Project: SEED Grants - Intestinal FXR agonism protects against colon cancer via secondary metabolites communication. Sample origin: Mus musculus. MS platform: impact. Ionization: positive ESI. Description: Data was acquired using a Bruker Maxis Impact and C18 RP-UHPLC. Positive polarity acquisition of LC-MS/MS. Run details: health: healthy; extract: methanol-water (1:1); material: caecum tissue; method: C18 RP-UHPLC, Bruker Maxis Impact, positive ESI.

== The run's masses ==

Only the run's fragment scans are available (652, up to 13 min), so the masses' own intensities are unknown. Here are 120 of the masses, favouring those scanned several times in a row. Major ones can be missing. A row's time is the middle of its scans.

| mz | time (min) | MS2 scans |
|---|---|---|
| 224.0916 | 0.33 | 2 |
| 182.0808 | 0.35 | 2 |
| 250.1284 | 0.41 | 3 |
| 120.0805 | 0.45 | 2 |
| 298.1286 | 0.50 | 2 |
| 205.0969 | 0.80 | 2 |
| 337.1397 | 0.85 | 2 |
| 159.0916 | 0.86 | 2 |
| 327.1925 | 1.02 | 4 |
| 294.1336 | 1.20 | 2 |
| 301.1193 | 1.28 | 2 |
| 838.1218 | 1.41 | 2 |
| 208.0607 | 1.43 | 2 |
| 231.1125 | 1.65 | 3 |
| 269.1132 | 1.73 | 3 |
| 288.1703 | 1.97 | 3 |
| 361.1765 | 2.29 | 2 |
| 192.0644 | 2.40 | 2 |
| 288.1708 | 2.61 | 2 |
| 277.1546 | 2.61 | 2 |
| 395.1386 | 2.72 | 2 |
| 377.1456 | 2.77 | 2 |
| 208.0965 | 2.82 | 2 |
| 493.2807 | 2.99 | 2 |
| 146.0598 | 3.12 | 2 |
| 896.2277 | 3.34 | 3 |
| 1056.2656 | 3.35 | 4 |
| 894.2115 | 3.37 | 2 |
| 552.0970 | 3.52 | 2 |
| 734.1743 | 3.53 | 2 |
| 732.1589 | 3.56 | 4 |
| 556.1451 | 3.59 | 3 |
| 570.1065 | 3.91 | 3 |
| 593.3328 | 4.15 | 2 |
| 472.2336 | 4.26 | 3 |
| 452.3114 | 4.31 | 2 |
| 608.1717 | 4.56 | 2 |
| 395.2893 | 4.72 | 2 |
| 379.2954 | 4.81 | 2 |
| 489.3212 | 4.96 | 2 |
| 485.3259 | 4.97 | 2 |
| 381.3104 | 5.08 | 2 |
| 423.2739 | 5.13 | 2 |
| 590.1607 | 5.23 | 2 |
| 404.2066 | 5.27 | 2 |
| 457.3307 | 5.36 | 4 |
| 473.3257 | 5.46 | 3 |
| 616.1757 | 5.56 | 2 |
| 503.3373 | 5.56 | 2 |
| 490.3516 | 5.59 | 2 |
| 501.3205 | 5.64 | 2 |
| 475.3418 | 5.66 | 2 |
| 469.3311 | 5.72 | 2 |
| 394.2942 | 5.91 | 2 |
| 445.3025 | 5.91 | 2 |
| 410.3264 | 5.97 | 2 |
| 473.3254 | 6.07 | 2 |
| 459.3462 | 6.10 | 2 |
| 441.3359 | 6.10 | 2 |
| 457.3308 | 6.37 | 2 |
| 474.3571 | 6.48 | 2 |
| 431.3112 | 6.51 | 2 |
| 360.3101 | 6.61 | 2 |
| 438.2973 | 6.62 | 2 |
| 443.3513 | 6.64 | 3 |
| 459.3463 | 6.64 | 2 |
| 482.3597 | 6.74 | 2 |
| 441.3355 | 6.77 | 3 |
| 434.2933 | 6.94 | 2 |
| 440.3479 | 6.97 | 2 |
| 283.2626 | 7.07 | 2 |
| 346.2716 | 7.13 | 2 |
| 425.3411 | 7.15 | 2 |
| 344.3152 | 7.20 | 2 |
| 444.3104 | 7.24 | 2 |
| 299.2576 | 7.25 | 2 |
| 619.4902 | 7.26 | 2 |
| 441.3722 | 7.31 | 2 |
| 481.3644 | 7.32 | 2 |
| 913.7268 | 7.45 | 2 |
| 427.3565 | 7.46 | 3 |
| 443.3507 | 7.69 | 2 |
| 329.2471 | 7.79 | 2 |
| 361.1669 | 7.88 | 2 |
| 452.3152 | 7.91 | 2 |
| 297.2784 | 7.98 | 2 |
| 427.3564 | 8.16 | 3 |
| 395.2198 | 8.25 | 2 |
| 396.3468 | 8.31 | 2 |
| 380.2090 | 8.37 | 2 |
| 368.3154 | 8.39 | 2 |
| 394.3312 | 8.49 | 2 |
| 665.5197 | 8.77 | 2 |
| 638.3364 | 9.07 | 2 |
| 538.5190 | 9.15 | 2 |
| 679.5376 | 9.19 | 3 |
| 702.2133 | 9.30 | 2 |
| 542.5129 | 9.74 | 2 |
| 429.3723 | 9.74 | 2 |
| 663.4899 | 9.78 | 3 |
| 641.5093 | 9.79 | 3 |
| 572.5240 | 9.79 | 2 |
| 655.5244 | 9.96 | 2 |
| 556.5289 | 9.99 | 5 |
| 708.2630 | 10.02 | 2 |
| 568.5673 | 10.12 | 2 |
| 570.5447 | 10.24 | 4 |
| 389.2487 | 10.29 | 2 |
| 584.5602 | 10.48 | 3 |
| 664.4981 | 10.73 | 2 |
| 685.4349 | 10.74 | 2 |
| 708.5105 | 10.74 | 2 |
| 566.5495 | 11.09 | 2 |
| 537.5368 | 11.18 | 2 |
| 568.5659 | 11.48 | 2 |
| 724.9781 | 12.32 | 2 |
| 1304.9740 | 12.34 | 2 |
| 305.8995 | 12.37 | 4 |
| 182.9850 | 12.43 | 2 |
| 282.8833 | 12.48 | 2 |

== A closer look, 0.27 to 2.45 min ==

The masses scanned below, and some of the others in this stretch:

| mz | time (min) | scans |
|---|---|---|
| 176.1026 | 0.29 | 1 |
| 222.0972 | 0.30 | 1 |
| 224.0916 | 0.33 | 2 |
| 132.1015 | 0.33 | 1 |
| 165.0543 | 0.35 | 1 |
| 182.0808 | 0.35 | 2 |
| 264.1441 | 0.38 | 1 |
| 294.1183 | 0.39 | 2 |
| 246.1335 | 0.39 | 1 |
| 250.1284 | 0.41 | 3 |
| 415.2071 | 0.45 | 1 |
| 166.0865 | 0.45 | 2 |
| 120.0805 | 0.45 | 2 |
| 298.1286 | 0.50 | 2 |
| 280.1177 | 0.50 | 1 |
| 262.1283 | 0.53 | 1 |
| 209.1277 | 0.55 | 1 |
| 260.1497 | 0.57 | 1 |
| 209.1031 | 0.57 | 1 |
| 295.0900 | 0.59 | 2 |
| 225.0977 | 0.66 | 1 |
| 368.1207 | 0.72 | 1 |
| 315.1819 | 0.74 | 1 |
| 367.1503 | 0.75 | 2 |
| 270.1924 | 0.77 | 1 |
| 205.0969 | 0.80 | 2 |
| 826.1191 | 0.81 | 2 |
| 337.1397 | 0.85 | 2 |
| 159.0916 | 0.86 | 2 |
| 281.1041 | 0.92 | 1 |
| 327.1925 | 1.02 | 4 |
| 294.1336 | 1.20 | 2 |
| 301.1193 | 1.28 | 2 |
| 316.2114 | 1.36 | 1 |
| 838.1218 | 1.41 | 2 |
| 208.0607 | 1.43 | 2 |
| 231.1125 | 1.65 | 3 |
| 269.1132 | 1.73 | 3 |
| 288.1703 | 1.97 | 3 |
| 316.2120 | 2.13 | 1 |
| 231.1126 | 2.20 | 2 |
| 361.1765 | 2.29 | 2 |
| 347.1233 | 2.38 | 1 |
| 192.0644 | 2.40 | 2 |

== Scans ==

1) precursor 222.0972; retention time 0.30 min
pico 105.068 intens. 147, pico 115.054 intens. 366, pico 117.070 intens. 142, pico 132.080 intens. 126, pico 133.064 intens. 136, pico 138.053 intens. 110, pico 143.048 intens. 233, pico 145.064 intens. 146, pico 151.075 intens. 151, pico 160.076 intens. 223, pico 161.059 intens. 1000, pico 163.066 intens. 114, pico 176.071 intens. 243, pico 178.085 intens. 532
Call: Ion formula C8H16NO6+; adduct and structure open. This scan alone may not settle the call. Much of the strong signal is not assigned to this ion.

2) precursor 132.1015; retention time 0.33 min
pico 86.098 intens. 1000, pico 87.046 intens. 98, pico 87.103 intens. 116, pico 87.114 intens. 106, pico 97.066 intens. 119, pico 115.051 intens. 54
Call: Ion formula C6H14NO2+; adduct and structure open. This scan alone may not settle the call.

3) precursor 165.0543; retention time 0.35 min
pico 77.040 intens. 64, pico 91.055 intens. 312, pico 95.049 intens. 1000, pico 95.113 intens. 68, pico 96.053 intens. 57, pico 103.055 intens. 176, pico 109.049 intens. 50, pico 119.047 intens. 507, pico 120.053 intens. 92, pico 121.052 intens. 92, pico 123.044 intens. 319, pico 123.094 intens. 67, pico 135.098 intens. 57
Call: Neutral losses: C2H2O to 123.044. Ion formula C9H9O3+; adduct and structure open. This scan alone may not settle the call. Confidence 0.98.

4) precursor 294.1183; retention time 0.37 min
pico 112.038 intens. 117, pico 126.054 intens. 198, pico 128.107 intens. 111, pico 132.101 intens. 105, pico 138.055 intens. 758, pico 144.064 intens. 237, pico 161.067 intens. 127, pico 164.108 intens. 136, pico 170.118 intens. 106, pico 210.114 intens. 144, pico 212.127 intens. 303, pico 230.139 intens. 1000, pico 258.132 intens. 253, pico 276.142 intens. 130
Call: Ion formula C11H20NO8+; adduct and structure open.

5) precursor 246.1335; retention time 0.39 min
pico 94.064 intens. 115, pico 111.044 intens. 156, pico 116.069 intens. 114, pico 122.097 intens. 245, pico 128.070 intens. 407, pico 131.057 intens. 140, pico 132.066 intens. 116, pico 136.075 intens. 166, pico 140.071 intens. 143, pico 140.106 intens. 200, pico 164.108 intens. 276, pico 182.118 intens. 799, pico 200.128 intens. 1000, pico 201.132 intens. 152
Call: Neutral losses: CH2O2 to 200.128, CH2O2 + H2O to 182.118. Tentatively CC(C)CC(C(=O)O)N1CC(O)CC1C(=O)O or a related isomer (C11H19NO5, [M+H]+). Confidence 0.51. Class: Carboxylic acids and derivatives.
Structure candidates for C11H19NO5 [M+H]+, most likely first:
  CC(C)CC(C(=O)O)N1CC(O)CC1C(=O)O, p=0.42
  CC(=O)C(CCC(=O)O)NC(C(=O)O)C(C)C (in silico), p=0.03
  not listed, p=0.55

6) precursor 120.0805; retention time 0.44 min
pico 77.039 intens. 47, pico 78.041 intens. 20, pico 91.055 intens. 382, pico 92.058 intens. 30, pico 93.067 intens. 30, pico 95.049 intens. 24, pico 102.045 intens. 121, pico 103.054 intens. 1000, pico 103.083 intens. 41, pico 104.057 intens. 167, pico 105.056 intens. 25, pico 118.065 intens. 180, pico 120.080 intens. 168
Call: Neutral losses: NH3 to 103.054. Ion formula C8H10N+; adduct and structure open. This scan alone may not settle the call. Confidence 0.98.

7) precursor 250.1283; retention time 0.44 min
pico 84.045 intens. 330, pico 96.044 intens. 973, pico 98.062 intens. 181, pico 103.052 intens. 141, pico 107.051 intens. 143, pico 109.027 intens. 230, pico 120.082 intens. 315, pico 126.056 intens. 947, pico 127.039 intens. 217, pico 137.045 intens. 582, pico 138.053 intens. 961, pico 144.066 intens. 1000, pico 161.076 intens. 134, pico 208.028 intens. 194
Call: C10H20NO6+; most likely C10H19NO6 as [M+H]+. No structure assigned. This scan alone may not settle the call. Confidence 0.73.
Structure candidates for C10H19NO6 [M+H]+, most likely first:
  Conagenin, CC(O)C(C)C(O)C(=O)NC(C)(CO)C(=O)O, p=0.28
  not listed, p=0.72

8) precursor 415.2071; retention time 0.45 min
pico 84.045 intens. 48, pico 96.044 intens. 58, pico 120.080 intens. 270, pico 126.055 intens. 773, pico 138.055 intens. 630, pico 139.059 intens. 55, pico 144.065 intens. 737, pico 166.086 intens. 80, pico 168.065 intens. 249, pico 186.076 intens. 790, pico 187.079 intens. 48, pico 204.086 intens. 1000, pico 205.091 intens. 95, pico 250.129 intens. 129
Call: Low-mass fragments fit 144.065 C6H10NO3+, 138.055 C7H8NO2+, 126.055 C6H8NO2+, 120.080 C8H10N+, 96.044 C5H6NO+. Possible markers: 120.080 (phenylalanine immonium). Candidate ion formulas, none certain: C19H31N2O8+, score 0.46. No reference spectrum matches.

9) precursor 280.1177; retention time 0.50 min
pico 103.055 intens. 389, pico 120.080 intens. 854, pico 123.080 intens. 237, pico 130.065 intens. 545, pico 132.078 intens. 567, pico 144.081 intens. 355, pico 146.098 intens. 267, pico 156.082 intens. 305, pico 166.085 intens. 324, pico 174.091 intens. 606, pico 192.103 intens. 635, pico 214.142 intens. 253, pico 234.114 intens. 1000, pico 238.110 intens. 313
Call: Ion formula C14H18NO5+; adduct and structure open. This scan alone may not settle the call.

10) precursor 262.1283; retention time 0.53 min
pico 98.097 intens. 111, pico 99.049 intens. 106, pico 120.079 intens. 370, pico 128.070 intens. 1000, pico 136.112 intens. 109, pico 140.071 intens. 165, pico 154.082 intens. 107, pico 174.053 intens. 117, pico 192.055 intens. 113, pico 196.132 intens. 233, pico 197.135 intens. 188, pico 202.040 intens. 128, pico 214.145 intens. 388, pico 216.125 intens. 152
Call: Ion formula probably C11H20NO6+.

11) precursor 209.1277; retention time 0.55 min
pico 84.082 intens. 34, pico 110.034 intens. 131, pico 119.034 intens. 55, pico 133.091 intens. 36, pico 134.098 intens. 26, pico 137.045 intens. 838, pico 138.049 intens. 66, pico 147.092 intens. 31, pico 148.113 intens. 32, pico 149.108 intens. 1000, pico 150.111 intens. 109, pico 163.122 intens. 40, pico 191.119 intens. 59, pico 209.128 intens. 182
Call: Neutral losses: C2H4O2 to 149.108. Ion formula probably C11H17N2O2+.

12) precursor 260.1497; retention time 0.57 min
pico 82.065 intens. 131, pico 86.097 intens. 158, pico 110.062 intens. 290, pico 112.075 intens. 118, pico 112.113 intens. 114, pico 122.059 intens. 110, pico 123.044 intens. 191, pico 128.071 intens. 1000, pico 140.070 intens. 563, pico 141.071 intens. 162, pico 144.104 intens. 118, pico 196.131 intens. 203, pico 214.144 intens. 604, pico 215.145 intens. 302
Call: C12H22NO5+; most likely C12H21NO5 as [M+H]+. No structure assigned. Confidence 0.93. Class: Carboxylic acids and derivatives.
Structure candidates for C12H21NO5 [M+H]+, most likely first:
  CC(=O)C(CCC(=O)O)NC(CC(C)C)C(=O)O (in silico), p=0.17
  not listed, p=0.83

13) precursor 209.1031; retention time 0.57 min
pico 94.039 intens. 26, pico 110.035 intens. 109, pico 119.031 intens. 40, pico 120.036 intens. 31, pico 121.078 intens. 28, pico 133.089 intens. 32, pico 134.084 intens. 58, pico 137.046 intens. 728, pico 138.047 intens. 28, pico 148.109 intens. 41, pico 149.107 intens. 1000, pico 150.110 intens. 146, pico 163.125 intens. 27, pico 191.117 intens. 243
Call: C9H13N4O2+; most likely C9H12N4O2 as [M+H]+. No structure assigned.

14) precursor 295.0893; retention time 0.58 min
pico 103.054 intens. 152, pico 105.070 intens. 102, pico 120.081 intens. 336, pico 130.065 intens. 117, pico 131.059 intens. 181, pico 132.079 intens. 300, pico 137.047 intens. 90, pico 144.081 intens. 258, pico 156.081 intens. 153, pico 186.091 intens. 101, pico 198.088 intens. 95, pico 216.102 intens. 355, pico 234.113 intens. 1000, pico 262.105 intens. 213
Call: Low-mass fragments fit 156.081 C11H10N+, 144.081 C10H10N+, 130.065 C9H8N+, 105.070 C8H9+, 103.054 C8H7+. No formula scored well. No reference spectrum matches.

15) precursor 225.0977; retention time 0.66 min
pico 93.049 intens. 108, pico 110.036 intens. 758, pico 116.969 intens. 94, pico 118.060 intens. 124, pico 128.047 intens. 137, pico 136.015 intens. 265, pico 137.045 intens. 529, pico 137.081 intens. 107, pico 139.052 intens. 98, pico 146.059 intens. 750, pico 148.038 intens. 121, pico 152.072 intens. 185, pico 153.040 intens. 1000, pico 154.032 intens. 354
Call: Ion formula probably C9H13N4O3+. Confidence 0.79.
Structure candidates for C9H12N4O3 [M+H]+, most likely first:
  CC(O)CCn1cnc2[nH]c(=O)[nH]c2c1=O (in silico), p=0.06
  CC(O)CCn1c(=O)[nH]c2c(=O)[nH]cnc21 (in silico), p=0.04
  CCn1c(=O)c2[nH]cnc2n(C(C)O)c1=O (in silico), p=0.03
  CCn1c(=O)n(CCO)c(=O)c2[nH]cnc21 (in silico), p=0.03
  not listed, p=0.84

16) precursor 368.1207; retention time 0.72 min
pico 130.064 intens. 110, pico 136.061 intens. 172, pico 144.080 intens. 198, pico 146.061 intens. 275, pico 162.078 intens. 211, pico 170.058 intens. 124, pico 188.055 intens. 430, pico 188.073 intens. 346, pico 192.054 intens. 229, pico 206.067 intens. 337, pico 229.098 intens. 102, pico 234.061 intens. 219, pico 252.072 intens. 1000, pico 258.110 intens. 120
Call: Neutral losses: C6H10O5 to 206.067. C14H18N5O7+; most likely C14H17N5O7 as [M+H]+. No structure assigned. Confidence 0.77.
Structure candidates for C14H17N5O7 [M+H]+, most likely first:
  O=C(O)CC(Nc1ncnc2c1ncn2C1CC(O)C(CO)O1)C(=O)O (in silico), p=0.12
  not listed, p=0.88

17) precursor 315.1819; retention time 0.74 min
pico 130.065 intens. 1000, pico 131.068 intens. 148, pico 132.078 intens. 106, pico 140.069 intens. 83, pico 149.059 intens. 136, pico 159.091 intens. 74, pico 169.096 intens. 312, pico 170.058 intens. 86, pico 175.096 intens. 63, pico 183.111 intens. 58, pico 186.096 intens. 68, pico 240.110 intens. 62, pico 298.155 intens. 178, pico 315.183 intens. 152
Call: Neutral losses: NH3 to 298.155. C17H23N4O2+; most likely C17H22N4O2 as [M+H]+. No structure assigned. This scan alone may not settle the call. Confidence 0.85.

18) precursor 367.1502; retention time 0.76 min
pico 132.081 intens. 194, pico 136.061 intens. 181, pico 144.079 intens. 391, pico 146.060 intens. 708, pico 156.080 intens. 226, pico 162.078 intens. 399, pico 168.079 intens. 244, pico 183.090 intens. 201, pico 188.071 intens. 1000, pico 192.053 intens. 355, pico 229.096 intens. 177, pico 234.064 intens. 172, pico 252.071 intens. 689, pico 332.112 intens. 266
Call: Neutral losses: H2O + NH3 to 332.112. Likely 1-beta-D-Glucopyranosyl-L-tryptophan, NC(Cc1cn(C2OC(CO)C(O)C(O)C2O)c2ccccc12)C(=O)O or a close isomer (C17H22N2O7, [M+H]+). Confidence 0.78.
Structure candidates for C17H22N2O7 [M+H]+, most likely first:
  1-beta-D-Glucopyranosyl-L-tryptophan, NC(Cc1cn(C2OC(CO)C(O)C(O)C2O)c2ccccc12)C(=O)O, p=0.47
  Tryptophan 2-C-mannoside, NC(Cc1c(C2OC(CO)C(O)C(O)C2O)[nH]c2ccccc12)C(=O)O, p=0.09
  NC(Cc1c[nH]c2ccccc12)C(=O)OC1C(O)OC(CO)C(O)C1O, p=0.04
  not listed, p=0.40

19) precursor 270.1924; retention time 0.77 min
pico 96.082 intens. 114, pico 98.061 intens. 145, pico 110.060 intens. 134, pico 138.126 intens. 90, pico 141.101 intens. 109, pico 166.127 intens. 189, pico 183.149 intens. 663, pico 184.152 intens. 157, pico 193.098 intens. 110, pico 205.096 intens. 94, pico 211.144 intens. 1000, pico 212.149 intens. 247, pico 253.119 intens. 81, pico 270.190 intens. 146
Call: Ion formula probably C12H24N5O2+. Confidence 0.59.
Structure candidates for C12H23N5O2 [M+H]+, most likely first:
  cyclo(L-Leu-Arg), CC(C)CC1NC(=O)C(CCCNC(=N)N)NC1=O, p=0.40
  not listed, p=0.60

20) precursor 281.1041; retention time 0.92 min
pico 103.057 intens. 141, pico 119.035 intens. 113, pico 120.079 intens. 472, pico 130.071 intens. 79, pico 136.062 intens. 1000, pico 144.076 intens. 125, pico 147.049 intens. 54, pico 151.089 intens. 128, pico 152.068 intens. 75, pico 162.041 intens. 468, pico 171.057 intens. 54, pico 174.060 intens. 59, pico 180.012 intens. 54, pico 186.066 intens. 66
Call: Low-mass fragments fit 144.076 C5H10N3O2+, 136.062 C5H6N5+. Possible markers: 136.062 (protonated adenine). No formula scored well. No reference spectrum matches.

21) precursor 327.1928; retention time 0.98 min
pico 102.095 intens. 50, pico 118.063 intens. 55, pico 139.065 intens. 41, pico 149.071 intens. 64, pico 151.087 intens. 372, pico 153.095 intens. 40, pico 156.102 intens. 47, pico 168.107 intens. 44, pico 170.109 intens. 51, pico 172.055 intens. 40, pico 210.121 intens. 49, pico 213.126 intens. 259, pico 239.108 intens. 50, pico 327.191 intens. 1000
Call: Low-mass fragments fit 156.102 C8H14NO2+. No formula scored well. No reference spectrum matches.

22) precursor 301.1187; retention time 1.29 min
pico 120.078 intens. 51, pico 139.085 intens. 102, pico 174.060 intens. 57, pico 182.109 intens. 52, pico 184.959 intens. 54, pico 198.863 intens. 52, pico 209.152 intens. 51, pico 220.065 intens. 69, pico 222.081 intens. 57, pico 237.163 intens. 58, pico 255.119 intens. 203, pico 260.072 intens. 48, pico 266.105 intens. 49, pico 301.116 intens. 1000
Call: Ion formula probably C16H17N2O4+. This scan alone may not settle the call.

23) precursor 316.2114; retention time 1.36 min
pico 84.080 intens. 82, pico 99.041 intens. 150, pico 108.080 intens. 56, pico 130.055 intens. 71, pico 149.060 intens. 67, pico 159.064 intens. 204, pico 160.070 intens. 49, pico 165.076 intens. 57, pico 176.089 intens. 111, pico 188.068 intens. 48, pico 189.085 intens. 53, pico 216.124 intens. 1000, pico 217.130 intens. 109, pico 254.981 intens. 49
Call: C16H30NO5+; most likely C16H29NO5 as [M+H]+. No structure assigned. Confidence 0.76.
Structure candidates for C16H29NO5 [M+H]+, most likely first:
  COC(=O)CCC(=O)OCCN1C(C)(C)CC(O)CC1(C)C, p=0.44
  C=C(CC(=O)OC)OOCCN1C(C)(C)CC(O)CC1(C)C, p=0.19
  not listed, p=0.37

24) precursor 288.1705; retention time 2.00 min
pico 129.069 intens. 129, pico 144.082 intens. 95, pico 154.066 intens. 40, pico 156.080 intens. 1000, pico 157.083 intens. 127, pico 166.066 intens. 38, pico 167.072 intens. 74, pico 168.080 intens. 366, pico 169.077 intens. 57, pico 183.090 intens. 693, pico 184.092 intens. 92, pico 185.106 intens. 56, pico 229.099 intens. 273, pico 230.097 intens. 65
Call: Ion formula probably C16H22N3O2+. Confidence 0.62.

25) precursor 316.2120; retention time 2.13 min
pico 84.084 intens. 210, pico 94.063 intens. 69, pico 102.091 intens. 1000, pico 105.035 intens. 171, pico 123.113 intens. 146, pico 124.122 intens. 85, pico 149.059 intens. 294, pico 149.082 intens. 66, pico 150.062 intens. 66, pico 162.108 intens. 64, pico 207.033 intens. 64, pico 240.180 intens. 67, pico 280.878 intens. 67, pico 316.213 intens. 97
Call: Ion formula probably C16H30NO5+. Confidence 0.54.

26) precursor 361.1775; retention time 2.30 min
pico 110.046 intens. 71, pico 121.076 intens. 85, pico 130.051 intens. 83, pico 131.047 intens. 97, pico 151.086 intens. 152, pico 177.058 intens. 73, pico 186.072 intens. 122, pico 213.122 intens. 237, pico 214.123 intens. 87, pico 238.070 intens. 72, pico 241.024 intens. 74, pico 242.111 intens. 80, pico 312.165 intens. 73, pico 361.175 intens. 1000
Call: Low-mass fragments fit 121.076 C7H9N2+. No formula scored well. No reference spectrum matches.

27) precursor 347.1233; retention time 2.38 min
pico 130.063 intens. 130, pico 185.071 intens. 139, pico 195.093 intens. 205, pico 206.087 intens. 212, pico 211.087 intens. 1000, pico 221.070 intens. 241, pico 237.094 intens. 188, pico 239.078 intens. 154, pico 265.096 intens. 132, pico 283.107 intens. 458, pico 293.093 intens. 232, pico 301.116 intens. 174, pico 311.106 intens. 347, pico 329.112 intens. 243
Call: C17H19N2O6+; most likely C17H18N2O6 as [M+H]+. No structure assigned. Confidence 0.94.
Structure candidates for C17H18N2O6 [M+H]+, most likely first:
  Nifedipine, COC(=O)C1=C(C)NC(C)=C(C(=O)OC)C1c1ccccc1[N+](=O)[O-], p=0.48
  C#Cc1cc2ccc(NC(C=O)C(O)C(O)C(O)CO)cc2[nH]c1=O, p=0.03
  O=C(O)C(O)C(O)C(O)C(O)Cc1nc2cc3ccccc3cc2[nH]1, p=0.03
  not listed, p=0.46

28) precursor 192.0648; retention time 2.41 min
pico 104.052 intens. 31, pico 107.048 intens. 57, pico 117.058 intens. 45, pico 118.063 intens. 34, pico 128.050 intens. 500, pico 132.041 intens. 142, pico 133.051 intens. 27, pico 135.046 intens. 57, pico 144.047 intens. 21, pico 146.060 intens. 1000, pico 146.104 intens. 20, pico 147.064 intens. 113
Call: Neutral losses: CH2O2 to 146.060, CH2O2 + H2O to 128.050. [M+H]+ of C10H9NO3; best candidate, uncertain: (2-oxo-2,3-dihydro-1H-indol-3-yl)acetic acid, O=C(O)CC1C(O)=Nc2ccccc21. This scan alone may not settle the call. Confidence 0.58.
Structure candidates for C10H9NO3 [M+H]+, most likely first:
  (2-oxo-2,3-dihydro-1H-indol-3-yl)acetic acid, O=C(O)CC1C(O)=Nc2ccccc21, p=0.58
  3-(2-hydroxyacetyl)-1,3-dihydroindol-2-one, O=C(CO)C1C(=O)Nc2ccccc21, p=0.08
  not listed, p=0.34

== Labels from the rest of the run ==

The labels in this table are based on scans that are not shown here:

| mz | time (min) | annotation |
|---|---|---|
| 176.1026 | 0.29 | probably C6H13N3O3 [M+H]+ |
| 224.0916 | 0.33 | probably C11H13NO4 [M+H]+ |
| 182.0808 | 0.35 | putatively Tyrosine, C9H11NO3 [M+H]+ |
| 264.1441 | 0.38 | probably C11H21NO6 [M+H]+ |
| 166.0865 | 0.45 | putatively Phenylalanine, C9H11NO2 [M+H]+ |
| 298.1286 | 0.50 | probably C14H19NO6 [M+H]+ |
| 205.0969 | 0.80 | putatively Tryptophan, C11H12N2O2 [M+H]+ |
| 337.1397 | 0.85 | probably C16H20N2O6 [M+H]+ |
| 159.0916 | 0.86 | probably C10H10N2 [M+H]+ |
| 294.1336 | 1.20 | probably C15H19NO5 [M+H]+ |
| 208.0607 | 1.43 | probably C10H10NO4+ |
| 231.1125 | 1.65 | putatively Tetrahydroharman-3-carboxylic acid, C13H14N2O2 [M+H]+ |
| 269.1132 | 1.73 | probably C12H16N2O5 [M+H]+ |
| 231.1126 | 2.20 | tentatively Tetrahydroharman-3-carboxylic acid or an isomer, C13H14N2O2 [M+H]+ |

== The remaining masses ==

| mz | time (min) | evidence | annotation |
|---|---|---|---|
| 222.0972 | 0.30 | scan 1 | probably C8H16NO6+ (the spectrum may be mixed) |
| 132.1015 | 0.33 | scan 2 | probably C6H14NO2+ |
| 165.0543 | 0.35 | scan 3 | probably C9H9O3+ |
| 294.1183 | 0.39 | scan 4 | probably C11H20NO8+ |
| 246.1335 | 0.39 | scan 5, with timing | tentatively CC(C)CC(C(=O)O)N1CC(O)CC1C(=O)O or an isomer, C11H19NO5 [M+H]+, though it may just be [M+H-H2O]+ of the molecule that gives 264.1441 (C11H21NO6) |
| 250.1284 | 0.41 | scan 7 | probably C10H19NO6 [M+H]+ |
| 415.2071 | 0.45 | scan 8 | not assigned |
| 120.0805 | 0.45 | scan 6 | probably C8H10N+ |
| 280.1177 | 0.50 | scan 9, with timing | probably [M+H-H2O]+ of the molecule that gives 298.1286 (C14H19NO6) |
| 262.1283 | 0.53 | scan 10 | tentatively C11H20NO6+ |
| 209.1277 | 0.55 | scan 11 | tentatively C11H17N2O2+ |
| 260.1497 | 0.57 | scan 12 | probably C12H21NO5 [M+H]+ |
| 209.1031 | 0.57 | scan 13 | probably C9H12N4O2 [M+H]+ |
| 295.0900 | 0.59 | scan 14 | not assigned |
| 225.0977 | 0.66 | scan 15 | tentatively C9H13N4O3+ |
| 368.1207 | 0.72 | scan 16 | probably C14H17N5O7 [M+H]+ |
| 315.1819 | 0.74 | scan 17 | probably C17H22N4O2 [M+H]+ |
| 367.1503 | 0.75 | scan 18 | likely 1-beta-D-Glucopyranosyl-L-tryptophan or an isomer, C17H22N2O7 [M+H]+ |
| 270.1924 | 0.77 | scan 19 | tentatively C12H24N5O2+ |
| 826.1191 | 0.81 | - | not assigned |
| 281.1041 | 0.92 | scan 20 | not assigned |
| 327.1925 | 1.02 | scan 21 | not assigned |
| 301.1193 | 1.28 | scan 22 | tentatively C16H17N2O4+ |
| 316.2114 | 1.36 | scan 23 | probably C16H29NO5 [M+H]+ |
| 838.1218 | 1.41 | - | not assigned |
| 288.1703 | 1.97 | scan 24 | tentatively C16H22N3O2+ |
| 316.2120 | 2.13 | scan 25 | tentatively C16H30NO5+ |
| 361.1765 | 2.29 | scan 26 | not assigned |
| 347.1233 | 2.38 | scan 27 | probably C17H18N2O6 [M+H]+ |
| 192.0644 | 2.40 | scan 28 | tentatively (2-oxo-2,3-dihydro-1H-indol-3-yl)acetic acid, C10H9NO3 [M+H]+ |

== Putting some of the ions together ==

- At 0.50 min, 2 masses probably come from one molecule, C14H19NO6: 298.1286 [M+H]+ and 280.1177 [M+H-H2O]+.